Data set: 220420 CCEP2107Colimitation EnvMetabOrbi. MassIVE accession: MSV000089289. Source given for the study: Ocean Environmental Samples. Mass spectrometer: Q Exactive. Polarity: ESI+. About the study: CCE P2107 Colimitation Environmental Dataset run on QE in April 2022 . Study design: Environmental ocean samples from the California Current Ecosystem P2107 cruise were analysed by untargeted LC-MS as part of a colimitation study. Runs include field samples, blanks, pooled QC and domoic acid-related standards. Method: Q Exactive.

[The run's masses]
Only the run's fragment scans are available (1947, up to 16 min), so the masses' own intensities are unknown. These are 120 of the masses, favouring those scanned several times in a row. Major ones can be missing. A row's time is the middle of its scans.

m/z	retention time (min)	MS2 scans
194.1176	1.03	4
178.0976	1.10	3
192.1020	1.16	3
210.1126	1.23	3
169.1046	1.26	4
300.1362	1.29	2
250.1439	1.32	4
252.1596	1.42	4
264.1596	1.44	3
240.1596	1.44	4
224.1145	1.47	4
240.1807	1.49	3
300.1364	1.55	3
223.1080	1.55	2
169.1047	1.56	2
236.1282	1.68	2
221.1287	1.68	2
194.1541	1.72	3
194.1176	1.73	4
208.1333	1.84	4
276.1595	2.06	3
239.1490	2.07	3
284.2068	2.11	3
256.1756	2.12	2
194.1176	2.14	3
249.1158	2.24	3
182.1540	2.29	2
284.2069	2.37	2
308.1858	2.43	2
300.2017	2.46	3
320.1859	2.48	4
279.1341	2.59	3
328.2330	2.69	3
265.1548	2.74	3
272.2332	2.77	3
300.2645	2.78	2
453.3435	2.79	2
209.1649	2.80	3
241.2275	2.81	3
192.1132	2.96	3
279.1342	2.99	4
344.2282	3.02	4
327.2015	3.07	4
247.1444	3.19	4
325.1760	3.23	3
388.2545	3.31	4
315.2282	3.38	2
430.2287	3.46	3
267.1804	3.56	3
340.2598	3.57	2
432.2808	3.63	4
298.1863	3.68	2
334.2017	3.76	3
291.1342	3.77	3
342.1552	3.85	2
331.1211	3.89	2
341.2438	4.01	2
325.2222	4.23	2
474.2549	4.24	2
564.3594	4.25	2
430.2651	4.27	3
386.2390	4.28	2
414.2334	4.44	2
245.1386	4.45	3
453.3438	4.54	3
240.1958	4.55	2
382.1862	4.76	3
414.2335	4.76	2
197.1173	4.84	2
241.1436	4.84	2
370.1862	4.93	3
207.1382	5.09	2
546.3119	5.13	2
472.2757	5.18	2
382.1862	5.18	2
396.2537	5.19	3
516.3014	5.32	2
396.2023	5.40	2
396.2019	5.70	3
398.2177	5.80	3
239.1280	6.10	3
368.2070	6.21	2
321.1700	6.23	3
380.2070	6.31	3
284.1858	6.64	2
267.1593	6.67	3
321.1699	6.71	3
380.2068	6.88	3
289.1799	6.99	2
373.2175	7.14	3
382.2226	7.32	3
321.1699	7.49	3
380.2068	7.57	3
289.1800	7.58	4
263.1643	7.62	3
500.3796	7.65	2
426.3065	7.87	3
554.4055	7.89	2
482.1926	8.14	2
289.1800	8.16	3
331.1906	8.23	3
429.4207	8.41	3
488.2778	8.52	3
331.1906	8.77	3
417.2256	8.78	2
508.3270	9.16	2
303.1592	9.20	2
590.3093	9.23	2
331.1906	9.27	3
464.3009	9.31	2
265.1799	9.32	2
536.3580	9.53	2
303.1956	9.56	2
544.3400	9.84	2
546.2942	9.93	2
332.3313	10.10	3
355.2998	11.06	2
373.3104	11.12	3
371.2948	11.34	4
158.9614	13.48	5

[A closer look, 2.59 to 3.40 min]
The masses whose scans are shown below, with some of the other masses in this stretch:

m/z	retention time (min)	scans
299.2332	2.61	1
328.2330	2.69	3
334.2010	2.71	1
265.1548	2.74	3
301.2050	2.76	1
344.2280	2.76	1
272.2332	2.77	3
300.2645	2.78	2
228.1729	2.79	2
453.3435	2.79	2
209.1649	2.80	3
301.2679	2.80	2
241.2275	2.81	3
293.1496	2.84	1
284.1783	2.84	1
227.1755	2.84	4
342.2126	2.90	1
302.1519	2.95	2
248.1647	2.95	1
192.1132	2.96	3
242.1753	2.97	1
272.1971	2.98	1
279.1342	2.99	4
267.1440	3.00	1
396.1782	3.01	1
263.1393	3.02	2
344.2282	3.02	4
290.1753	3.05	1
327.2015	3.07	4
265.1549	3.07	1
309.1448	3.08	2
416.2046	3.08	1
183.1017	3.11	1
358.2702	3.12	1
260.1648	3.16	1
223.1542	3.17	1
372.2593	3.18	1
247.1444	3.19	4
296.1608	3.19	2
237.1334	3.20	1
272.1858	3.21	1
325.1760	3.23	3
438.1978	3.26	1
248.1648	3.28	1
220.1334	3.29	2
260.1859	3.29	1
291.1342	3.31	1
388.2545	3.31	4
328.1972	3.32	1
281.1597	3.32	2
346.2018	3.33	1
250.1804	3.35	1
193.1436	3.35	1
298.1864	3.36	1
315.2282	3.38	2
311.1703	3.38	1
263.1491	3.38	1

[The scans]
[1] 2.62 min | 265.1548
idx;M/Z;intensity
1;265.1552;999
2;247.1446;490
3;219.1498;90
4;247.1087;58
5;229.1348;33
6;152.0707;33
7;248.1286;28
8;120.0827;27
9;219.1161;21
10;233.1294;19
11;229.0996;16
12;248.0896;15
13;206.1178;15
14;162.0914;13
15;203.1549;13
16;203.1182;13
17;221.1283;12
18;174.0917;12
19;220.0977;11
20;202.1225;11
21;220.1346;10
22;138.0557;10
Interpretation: Ion formula C14H21N2O3+; adduct and structure open.
Fragment ions: 265.1552 C14H21N2O3+ precursor | 248.1286 C14H18NO3+ | 247.1446 C14H19N2O2+ | 219.1498 C13H19N2O+ | 152.0707 C8H10NO2+

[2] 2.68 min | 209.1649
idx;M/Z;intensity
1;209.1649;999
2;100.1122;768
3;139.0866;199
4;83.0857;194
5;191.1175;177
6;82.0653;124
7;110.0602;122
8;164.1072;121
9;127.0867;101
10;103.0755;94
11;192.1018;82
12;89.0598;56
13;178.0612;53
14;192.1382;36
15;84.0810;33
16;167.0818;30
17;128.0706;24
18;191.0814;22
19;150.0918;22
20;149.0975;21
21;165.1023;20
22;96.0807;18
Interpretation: Ion formula C12H21N2O+; adduct and structure open.
Fragment ions: 209.1649 C12H21N2O+ precursor | 192.1382 C12H18NO+ | 164.1072 C10H14NO+ | 139.0866 C7H11N2O+ | 127.0867 C6H11N2O+ | 110.0602 C6H8NO+ | 100.1122 C6H14N+ | 84.0810 C5H10N+ | 83.0857 C6H11+ | 82.0653 C5H8N+

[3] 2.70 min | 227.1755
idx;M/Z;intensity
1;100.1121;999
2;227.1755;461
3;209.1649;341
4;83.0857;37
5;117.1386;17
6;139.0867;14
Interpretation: Ion formula C12H23N2O2+; adduct and structure open.
Fragment ions: 227.1755 C12H23N2O2+ precursor | 209.1649 C12H21N2O+ | 100.1121 C6H14N+

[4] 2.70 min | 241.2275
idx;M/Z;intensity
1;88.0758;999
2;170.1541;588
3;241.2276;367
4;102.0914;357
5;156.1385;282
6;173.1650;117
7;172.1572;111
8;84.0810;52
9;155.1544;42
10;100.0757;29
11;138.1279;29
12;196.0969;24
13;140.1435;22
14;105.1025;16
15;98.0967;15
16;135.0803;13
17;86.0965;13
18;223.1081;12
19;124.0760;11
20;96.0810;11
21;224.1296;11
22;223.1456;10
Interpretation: Ion formula C14H29N2O+; adduct and structure open.
Fragment ions: 241.2276 C14H29N2O+ precursor | 173.1650 C9H21N2O+ | 170.1541 C10H20NO+ | 156.1385 C9H18NO+ | 155.1544 C9H19N2+ | 102.0914 C5H12NO+ | 88.0758 C4H10NO+ | 84.0810 C5H10N+

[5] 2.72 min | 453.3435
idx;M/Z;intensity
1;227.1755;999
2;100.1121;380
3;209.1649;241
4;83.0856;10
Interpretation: Ion formula C24H45N4O4+; adduct and structure open.
Fragment ions: 227.1755 C12H23N2O2+ | 209.1649 C12H21N2O+ | 100.1121 C6H14N+

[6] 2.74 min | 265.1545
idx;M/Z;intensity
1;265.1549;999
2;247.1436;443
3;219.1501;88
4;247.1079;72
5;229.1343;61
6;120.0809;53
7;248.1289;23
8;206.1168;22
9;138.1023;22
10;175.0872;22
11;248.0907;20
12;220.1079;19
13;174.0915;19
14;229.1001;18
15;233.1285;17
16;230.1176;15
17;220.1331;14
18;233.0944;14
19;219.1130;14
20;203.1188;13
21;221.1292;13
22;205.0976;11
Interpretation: Ion formula C14H21N2O3+; adduct and structure open.
Fragment ions: 265.1549 C14H21N2O3+ precursor | 248.1289 C14H18NO3+ | 247.1436 C14H19N2O2+ | 229.1343 C14H17N2O+ | 219.1501 C13H19N2O+ | 206.1168 C12H16NO2+ | 175.0872 C10H11N2O+ | 174.0915 C11H12NO+ | 120.0809 C8H10N+

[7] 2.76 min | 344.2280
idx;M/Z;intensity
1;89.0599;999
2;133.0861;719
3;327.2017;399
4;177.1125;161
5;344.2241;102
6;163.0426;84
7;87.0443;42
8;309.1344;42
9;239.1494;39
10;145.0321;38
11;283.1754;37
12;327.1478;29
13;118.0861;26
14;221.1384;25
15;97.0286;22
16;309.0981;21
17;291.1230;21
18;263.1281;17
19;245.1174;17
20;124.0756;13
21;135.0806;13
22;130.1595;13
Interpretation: Best structure, with high confidence: heptaethylene glycol, OCCOCCOCCOCCOCCOCCOCCO (C14H30O8, [M+NH4]+).
Fragment ions: 344.2241 C14H34NO8+ precursor | 327.2017 C14H31O8+ | 177.1125 C8H17O4+ from *CCOCCOCCOCCO | 133.0861 C6H13O3+ from *CCOCCOCCO | 89.0599 C4H9O2+ from *CCOCCO | 87.0443 C4H7O2+
Chance of each structure for C14H30O8 [M+NH4]+: heptaethylene glycol, OCCOCCOCCOCCOCCOCCOCCO (94%) | none of these (6%)

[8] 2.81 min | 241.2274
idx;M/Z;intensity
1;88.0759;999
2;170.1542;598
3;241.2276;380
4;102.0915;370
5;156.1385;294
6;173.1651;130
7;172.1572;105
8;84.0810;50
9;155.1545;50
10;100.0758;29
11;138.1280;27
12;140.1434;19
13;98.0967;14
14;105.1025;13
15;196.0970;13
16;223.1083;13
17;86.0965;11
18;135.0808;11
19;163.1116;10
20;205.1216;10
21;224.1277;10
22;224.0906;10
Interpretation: Ion formula C14H29N2O+; adduct and structure open.
Fragment ions: 241.2276 C14H29N2O+ precursor | 173.1651 C9H21N2O+ | 170.1542 C10H20NO+ | 156.1385 C9H18NO+ | 155.1545 C9H19N2+ | 102.0915 C5H12NO+ | 88.0759 C4H10NO+ | 84.0810 C5H10N+

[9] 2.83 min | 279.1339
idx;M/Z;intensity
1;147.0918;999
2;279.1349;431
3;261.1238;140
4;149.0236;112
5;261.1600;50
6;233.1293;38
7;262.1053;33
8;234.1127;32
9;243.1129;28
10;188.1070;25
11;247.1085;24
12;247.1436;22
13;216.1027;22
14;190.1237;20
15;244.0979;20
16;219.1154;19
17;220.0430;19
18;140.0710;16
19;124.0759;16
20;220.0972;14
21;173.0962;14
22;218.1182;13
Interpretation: Ion formula C14H19N2O4+; adduct and structure open.
Fragment ions: 279.1349 C14H19N2O4+ precursor | 261.1238 C14H17N2O3+ | 149.0236 C8H5O3+ | 147.0918 C9H11N2+

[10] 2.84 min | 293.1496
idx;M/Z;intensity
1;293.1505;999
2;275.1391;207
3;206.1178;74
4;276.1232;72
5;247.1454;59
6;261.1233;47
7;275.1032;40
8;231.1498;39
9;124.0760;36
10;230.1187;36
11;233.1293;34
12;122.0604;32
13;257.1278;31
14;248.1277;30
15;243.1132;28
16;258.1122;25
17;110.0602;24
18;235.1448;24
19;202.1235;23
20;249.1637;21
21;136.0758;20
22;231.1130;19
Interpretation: Ion formula C15H21N2O4+; adduct and structure open.
Fragment ions: 293.1505 C15H21N2O4+ precursor | 276.1232 C15H18NO4+ | 275.1391 C15H19N2O3+ | 261.1233 C14H17N2O3+ | 258.1122 C15H16NO3+ | 257.1278 C15H17N2O2+ | 248.1277 C14H18NO3+ | 243.1132 C14H15N2O2+ | 235.1448 C13H19N2O2+ | 233.1293 C13H17N2O2+ | 231.1498 C14H19N2O+ | 231.1130 C13H15N2O2+ | 230.1187 C14H16NO2+ | 206.1178 C12H16NO2+ | 202.1235 C13H16NO+ | 136.0758 C8H10NO+ | 124.0760 C7H10NO+ | 122.0604 C7H8NO+ | 110.0602 C6H8NO+

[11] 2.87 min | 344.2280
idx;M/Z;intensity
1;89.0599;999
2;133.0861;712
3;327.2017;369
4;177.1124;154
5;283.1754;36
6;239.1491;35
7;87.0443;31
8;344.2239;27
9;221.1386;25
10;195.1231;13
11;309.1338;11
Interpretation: Best structure, with high confidence: heptaethylene glycol, OCCOCCOCCOCCOCCOCCOCCO (C14H30O8, [M+NH4]+).
Fragment ions: 327.2017 C14H31O8+ | 177.1124 C8H17O4+ from *CCOCCOCCOCCO | 133.0861 C6H13O3+ from *CCOCCOCCO | 89.0599 C4H9O2+ from *CCOCCO
Chance of each structure for C14H30O8 [M+NH4]+: heptaethylene glycol, OCCOCCOCCOCCOCCOCCOCCO (96%) | none of these (4%)

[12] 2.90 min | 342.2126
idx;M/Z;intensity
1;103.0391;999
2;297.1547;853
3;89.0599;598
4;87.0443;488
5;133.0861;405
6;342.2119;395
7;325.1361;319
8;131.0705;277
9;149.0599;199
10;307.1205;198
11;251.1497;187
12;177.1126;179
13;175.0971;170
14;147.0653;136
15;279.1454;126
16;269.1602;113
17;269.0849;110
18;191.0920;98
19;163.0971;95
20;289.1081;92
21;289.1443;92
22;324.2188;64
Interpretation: C14H32NO8+; most likely C14H28O8 as [M+NH4]+. No structure assigned.
Fragment ions: 342.2119 C14H32NO8+ precursor | 297.1547 C12H25O8+ | 269.1602 C11H25O7+ | 251.1497 C11H23O6+ | 177.1126 C8H17O4+ | 175.0971 C8H15O4+ | 163.0971 C7H15O4+ | 149.0599 C9H9O2+ | 147.0653 C6H11O4+ | 133.0861 C6H13O3+ | 131.0705 C6H11O3+ | 103.0391 C4H7O3+ | 89.0599 C4H9O2+ | 87.0443 C4H7O2+

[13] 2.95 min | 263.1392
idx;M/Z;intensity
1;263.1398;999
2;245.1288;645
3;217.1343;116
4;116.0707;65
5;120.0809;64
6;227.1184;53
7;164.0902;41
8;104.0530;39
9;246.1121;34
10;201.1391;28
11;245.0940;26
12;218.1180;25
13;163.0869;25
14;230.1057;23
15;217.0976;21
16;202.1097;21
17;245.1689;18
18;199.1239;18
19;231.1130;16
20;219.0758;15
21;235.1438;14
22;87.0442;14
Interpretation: Ion formula C14H19N2O3+; adduct and structure open.
Fragment ions: 263.1398 C14H19N2O3+ precursor | 246.1121 C14H16NO3+ | 245.1288 C14H17N2O2+ | 227.1184 C14H15N2O+ | 217.1343 C13H17N2O+ | 201.1391 C13H17N2+ | 120.0809 C8H10N+ | 116.0707 C5H10NO2+

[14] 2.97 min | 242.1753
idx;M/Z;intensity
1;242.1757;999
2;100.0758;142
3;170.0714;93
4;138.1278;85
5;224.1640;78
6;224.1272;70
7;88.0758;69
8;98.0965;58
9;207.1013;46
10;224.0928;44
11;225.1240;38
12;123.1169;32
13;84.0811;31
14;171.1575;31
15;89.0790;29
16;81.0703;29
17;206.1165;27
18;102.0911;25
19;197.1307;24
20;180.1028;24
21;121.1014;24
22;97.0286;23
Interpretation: Tentative composition C13H24NO3+.
Fragment ions: 242.1757 C13H24NO3+ precursor | 224.1640 C13H22NO2+ | 180.1028 C10H14NO2+ | 138.1278 C9H16N+ | 123.1169 C9H15+ | 102.0911 C5H12NO+ | 100.0758 C5H10NO+ | 98.0965 C6H12N+ | 97.0286 C5H5O2+ | 88.0758 C4H10NO+ | 84.0811 C5H10N+ | 81.0703 C6H9+

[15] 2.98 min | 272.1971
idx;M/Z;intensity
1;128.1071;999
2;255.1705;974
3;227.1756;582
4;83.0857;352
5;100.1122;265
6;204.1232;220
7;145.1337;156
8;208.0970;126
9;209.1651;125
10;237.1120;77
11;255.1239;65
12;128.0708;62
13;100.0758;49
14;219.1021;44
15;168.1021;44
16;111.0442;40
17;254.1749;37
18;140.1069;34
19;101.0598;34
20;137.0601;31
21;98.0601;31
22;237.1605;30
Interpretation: Ion formula C13H26N3O3+; adduct and structure open.
Fragment ions: 255.1705 C13H23N2O3+ | 227.1756 C12H23N2O2+ | 209.1651 C12H21N2O+ | 168.1021 C9H14NO2+ | 145.1337 C7H17N2O+ | 128.1071 C7H14NO+ | 128.0708 C6H10NO2+ | 100.1122 C6H14N+ | 100.0758 C5H10NO+ | 83.0857 C6H11+

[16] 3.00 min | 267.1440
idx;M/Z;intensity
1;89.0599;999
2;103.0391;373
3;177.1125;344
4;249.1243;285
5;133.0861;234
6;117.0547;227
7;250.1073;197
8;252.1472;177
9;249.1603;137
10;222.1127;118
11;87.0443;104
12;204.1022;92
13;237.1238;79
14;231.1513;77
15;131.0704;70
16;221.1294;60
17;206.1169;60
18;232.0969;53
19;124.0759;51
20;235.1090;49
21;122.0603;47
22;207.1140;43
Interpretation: C11H23O7+; most likely C11H22O7 as [M+H]+. No structure assigned.
Fragment ions: 177.1125 C8H17O4+ | 133.0861 C6H13O3+ | 131.0704 C6H11O3+ | 117.0547 C5H9O3+ | 103.0391 C4H7O3+ | 89.0599 C4H9O2+ | 87.0443 C4H7O2+

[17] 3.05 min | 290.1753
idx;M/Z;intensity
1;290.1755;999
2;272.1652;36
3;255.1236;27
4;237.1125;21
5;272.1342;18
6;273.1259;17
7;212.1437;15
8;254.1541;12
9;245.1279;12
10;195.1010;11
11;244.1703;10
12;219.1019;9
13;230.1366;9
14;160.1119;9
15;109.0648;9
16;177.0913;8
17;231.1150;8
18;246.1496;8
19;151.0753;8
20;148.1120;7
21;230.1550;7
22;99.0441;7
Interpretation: Ion formula C17H24NO3+; adduct and structure open.
Fragment ions: 290.1755 C17H24NO3+ precursor | 272.1652 C17H22NO2+ | 254.1541 C17H20NO+ | 246.1496 C15H20NO2+ | 244.1703 C16H22NO+ | 230.1550 C15H20NO+ | 219.1019 C13H15O3+ | 212.1437 C15H18N+ | 195.1010 C11H15O3+ | 177.0913 C11H13O2+ | 160.1119 C11H14N+ | 151.0753 C9H11O2+ | 148.1120 C10H14N+ | 109.0648 C7H9O+ | 99.0441 C5H7O2+

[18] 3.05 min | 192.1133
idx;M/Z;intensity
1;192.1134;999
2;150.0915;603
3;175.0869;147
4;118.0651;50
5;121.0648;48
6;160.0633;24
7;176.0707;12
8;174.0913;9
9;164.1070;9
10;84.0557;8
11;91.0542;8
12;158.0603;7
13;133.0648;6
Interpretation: C10H14N3O+; most likely C10H13N3O as [M+H]+. No structure assigned.
Fragment ions: 192.1134 C10H14N3O+ precursor | 175.0869 C10H11N2O+ | 150.0915 C9H12NO+ | 121.0648 C8H9O+ | 118.0651 C8H8N+
Chance of each structure for C10H13N3O [M+H]+: 5-(4-methoxyphenyl)-4,5-dihydro-1H-imidazol-2-amine, COc1ccc(C2CN=C(N)N2)cc1 (23%) | 5-(3-methoxyphenyl)-4,5-dihydro-1H-imidazol-2-amine, COc1cccc(C2CN=C(N)N2)c1 (3%) | none of these (74%)

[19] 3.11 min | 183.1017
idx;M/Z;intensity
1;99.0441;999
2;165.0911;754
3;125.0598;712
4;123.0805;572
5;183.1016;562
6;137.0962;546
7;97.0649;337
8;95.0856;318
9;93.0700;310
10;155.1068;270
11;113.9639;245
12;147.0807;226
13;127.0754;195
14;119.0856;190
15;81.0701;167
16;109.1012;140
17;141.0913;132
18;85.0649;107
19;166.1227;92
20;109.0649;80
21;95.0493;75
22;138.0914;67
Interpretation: Ion formula C10H15O3+; adduct and structure open.
Fragment ions: 183.1016 C10H15O3+ precursor | 165.0911 C10H13O2+ | 155.1068 C9H15O2+ | 147.0807 C10H11O+ | 141.0913 C8H13O2+ | 137.0962 C9H13O+ | 127.0754 C7H11O2+ | 125.0598 C7H9O2+ | 123.0805 C8H11O+ | 119.0856 C9H11+ | 109.1012 C8H13+ | 109.0649 C7H9O+ | 99.0441 C5H7O2+ | 97.0649 C6H9O+ | 95.0856 C7H11+ | 95.0493 C6H7O+ | 93.0700 C7H9+ | 85.0649 C5H9O+ | 81.0701 C6H9+

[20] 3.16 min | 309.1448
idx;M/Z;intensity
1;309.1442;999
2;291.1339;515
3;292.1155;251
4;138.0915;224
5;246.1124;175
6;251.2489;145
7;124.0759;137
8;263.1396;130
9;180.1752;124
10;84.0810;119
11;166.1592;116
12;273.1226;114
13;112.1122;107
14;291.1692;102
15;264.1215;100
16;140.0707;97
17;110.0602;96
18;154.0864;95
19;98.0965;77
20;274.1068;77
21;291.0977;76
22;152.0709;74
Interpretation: Ion formula C15H21N2O5+; adduct and structure open.
Fragment ions: 309.1442 C15H21N2O5+ precursor | 291.1339 C15H19N2O4+ | 274.1068 C15H16NO4+ | 263.1396 C14H19N2O3+ | 246.1124 C14H16NO3+ | 154.0864 C8H12NO2+ | 152.0709 C8H10NO2+ | 140.0707 C7H10NO2+ | 138.0915 C8H12NO+ | 124.0759 C7H10NO+ | 112.1122 C7H14N+ | 110.0602 C6H8NO+ | 98.0965 C6H12N+ | 84.0810 C5H10N+

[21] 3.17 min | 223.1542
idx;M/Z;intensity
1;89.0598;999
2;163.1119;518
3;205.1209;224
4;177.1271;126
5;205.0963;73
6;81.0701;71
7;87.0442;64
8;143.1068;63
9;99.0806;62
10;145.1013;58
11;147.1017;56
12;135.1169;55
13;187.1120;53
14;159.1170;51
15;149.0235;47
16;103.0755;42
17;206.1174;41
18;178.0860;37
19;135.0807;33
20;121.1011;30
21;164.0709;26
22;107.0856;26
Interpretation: C10H23O5+; most likely C10H22O5 as [M+H]+. No structure assigned. Likely class: Organooxygen compounds.
Fragment ions: 147.1017 C7H15O3+ | 143.1068 C8H15O2+ | 103.0755 C5H11O2+ | 99.0806 C6H11O+ | 89.0598 C4H9O2+ | 87.0442 C4H7O2+ | 81.0701 C6H9+
Chance of each structure for C10H22O5 [M+H]+: CC(O)COC(C)COCCOCCO (in silico) (8%) | 2-[2-[2-(2-hydroxyethoxy)ethoxy]propoxy]propan-1-ol, CC(CO)OCC(C)OCCOCCO (5%) | CC(O)COCC(C)OCCOCCO (in silico) (4%) | none of these (83%)

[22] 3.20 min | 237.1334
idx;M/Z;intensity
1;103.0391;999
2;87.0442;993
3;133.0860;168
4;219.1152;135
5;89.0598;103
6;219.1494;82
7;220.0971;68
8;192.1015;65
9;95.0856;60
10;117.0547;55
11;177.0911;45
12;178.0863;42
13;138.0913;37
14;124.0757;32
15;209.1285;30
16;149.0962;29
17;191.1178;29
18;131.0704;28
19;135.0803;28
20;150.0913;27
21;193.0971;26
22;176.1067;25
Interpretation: C10H21O6+; most likely C10H20O6 as [M+H]+. No structure assigned.
Fragment ions: 133.0860 C6H13O3+ | 117.0547 C5H9O3+ | 103.0391 C4H7O3+ | 95.0856 C7H11+ | 89.0598 C4H9O2+ | 87.0442 C4H7O2+

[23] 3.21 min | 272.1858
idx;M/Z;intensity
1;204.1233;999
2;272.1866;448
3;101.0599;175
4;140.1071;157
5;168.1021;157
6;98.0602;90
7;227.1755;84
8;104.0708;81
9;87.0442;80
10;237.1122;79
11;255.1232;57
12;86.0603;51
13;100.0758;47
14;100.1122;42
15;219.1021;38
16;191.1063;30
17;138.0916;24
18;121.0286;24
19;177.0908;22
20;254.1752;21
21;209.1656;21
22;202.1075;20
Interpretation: Tentative composition C14H26NO4+.
Fragment ions: 272.1866 C14H26NO4+ precursor | 204.1233 C9H18NO4+ | 168.1021 C9H14NO2+ | 140.1071 C8H14NO+ | 104.0708 C4H10NO2+ | 101.0599 C5H9O2+ | 100.1122 C6H14N+ | 100.0758 C5H10NO+ | 98.0602 C5H8NO+ | 87.0442 C4H7O2+ | 86.0603 C4H8NO+

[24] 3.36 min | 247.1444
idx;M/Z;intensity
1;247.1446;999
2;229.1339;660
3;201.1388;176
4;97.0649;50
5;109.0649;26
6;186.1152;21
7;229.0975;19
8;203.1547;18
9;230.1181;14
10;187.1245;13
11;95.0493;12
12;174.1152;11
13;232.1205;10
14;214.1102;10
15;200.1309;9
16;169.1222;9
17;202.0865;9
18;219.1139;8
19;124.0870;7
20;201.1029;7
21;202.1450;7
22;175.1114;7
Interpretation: Ion formula C14H19N2O2+; adduct and structure open.
Fragment ions: 247.1446 C14H19N2O2+ precursor | 229.1339 C14H17N2O+ | 201.1388 C13H17N2+ | 97.0649 C6H9O+

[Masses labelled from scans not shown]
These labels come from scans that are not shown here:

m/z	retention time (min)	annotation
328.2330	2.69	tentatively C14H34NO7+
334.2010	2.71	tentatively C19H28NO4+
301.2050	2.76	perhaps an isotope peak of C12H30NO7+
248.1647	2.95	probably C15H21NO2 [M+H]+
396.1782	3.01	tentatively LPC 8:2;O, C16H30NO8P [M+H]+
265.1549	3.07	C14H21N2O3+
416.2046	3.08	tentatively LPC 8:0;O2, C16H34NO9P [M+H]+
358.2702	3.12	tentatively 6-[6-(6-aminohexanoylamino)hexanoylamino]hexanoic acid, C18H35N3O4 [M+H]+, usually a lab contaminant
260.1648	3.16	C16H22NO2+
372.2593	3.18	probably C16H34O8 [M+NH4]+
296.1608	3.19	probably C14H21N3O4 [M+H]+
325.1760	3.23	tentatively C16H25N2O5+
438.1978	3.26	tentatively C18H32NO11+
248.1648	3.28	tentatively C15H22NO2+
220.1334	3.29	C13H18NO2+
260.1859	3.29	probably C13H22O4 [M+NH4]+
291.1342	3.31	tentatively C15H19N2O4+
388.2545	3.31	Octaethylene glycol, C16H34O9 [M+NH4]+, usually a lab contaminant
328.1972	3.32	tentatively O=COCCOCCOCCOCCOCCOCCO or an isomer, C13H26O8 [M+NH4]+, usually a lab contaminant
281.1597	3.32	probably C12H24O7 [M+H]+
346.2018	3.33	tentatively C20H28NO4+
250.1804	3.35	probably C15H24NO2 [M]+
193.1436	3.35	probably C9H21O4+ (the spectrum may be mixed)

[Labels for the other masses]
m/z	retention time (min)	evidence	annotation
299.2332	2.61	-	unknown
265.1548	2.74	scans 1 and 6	C14H21N2O3+
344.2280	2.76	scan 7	heptaethylene glycol, C14H30O8 [M+NH4]+, usually a lab contaminant
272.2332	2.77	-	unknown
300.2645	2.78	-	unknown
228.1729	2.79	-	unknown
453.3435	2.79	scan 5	C24H45N4O4+
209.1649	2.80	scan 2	C12H21N2O+
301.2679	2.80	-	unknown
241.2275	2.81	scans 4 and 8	C14H29N2O+
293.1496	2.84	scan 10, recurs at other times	C15H21N2O4+ (perhaps background, or a peak's tail)
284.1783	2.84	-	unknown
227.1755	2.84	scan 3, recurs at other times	C12H23N2O2+ (perhaps background, or a peak's tail)
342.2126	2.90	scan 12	probably C14H28O8 [M+NH4]+
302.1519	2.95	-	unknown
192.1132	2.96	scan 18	probably C10H13N3O [M+H]+
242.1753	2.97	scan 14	tentatively C13H24NO3+
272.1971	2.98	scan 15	C13H26N3O3+
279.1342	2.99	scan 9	C14H19N2O4+
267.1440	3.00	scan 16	probably C11H22O7 [M+H]+
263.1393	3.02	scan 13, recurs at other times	C14H19N2O3+ (perhaps background, or a peak's tail)
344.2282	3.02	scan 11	heptaethylene glycol, C14H30O8 [M+NH4]+, usually a lab contaminant
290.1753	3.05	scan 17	C17H24NO3+
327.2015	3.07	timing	probably [M+H]+ of the molecule that gives 344.2282 (heptaethylene glycol), usually a lab contaminant
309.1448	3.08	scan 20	C15H21N2O5+
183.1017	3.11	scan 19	C10H15O3+
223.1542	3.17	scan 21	probably C10H22O5 [M+H]+
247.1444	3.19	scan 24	C14H19N2O2+
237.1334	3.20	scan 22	probably C10H20O6 [M+H]+
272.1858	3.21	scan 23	tentatively C14H26NO4+
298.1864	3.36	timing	probably [M+NH4]+ of the molecule that gives 281.1597 (C12H24O7)
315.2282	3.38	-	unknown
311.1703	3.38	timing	probably [M+H]+ of the molecule that gives 328.1972 (tentatively O=COCCOCCOCCOCCOCCOCCO or an isomer), usually a lab contaminant
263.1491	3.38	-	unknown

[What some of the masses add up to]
- At 3.02 min, 2 masses probably come from one molecule, heptaethylene glycol (C14H30O8), usually a lab contaminant: 344.2282 [M+NH4]+ and 327.2015 [M+H]+.
- At 3.32 min, 2 masses probably come from one molecule, tentatively O=COCCOCCOCCOCCOCCOCCO or an isomer (C13H26O8), usually a lab contaminant: 328.1972 [M+NH4]+ and 311.1703 [M+H]+.
- At 3.32 min, 2 masses probably come from one molecule, C12H24O7: 281.1597 [M+H]+ and 298.1864 [M+NH4]+.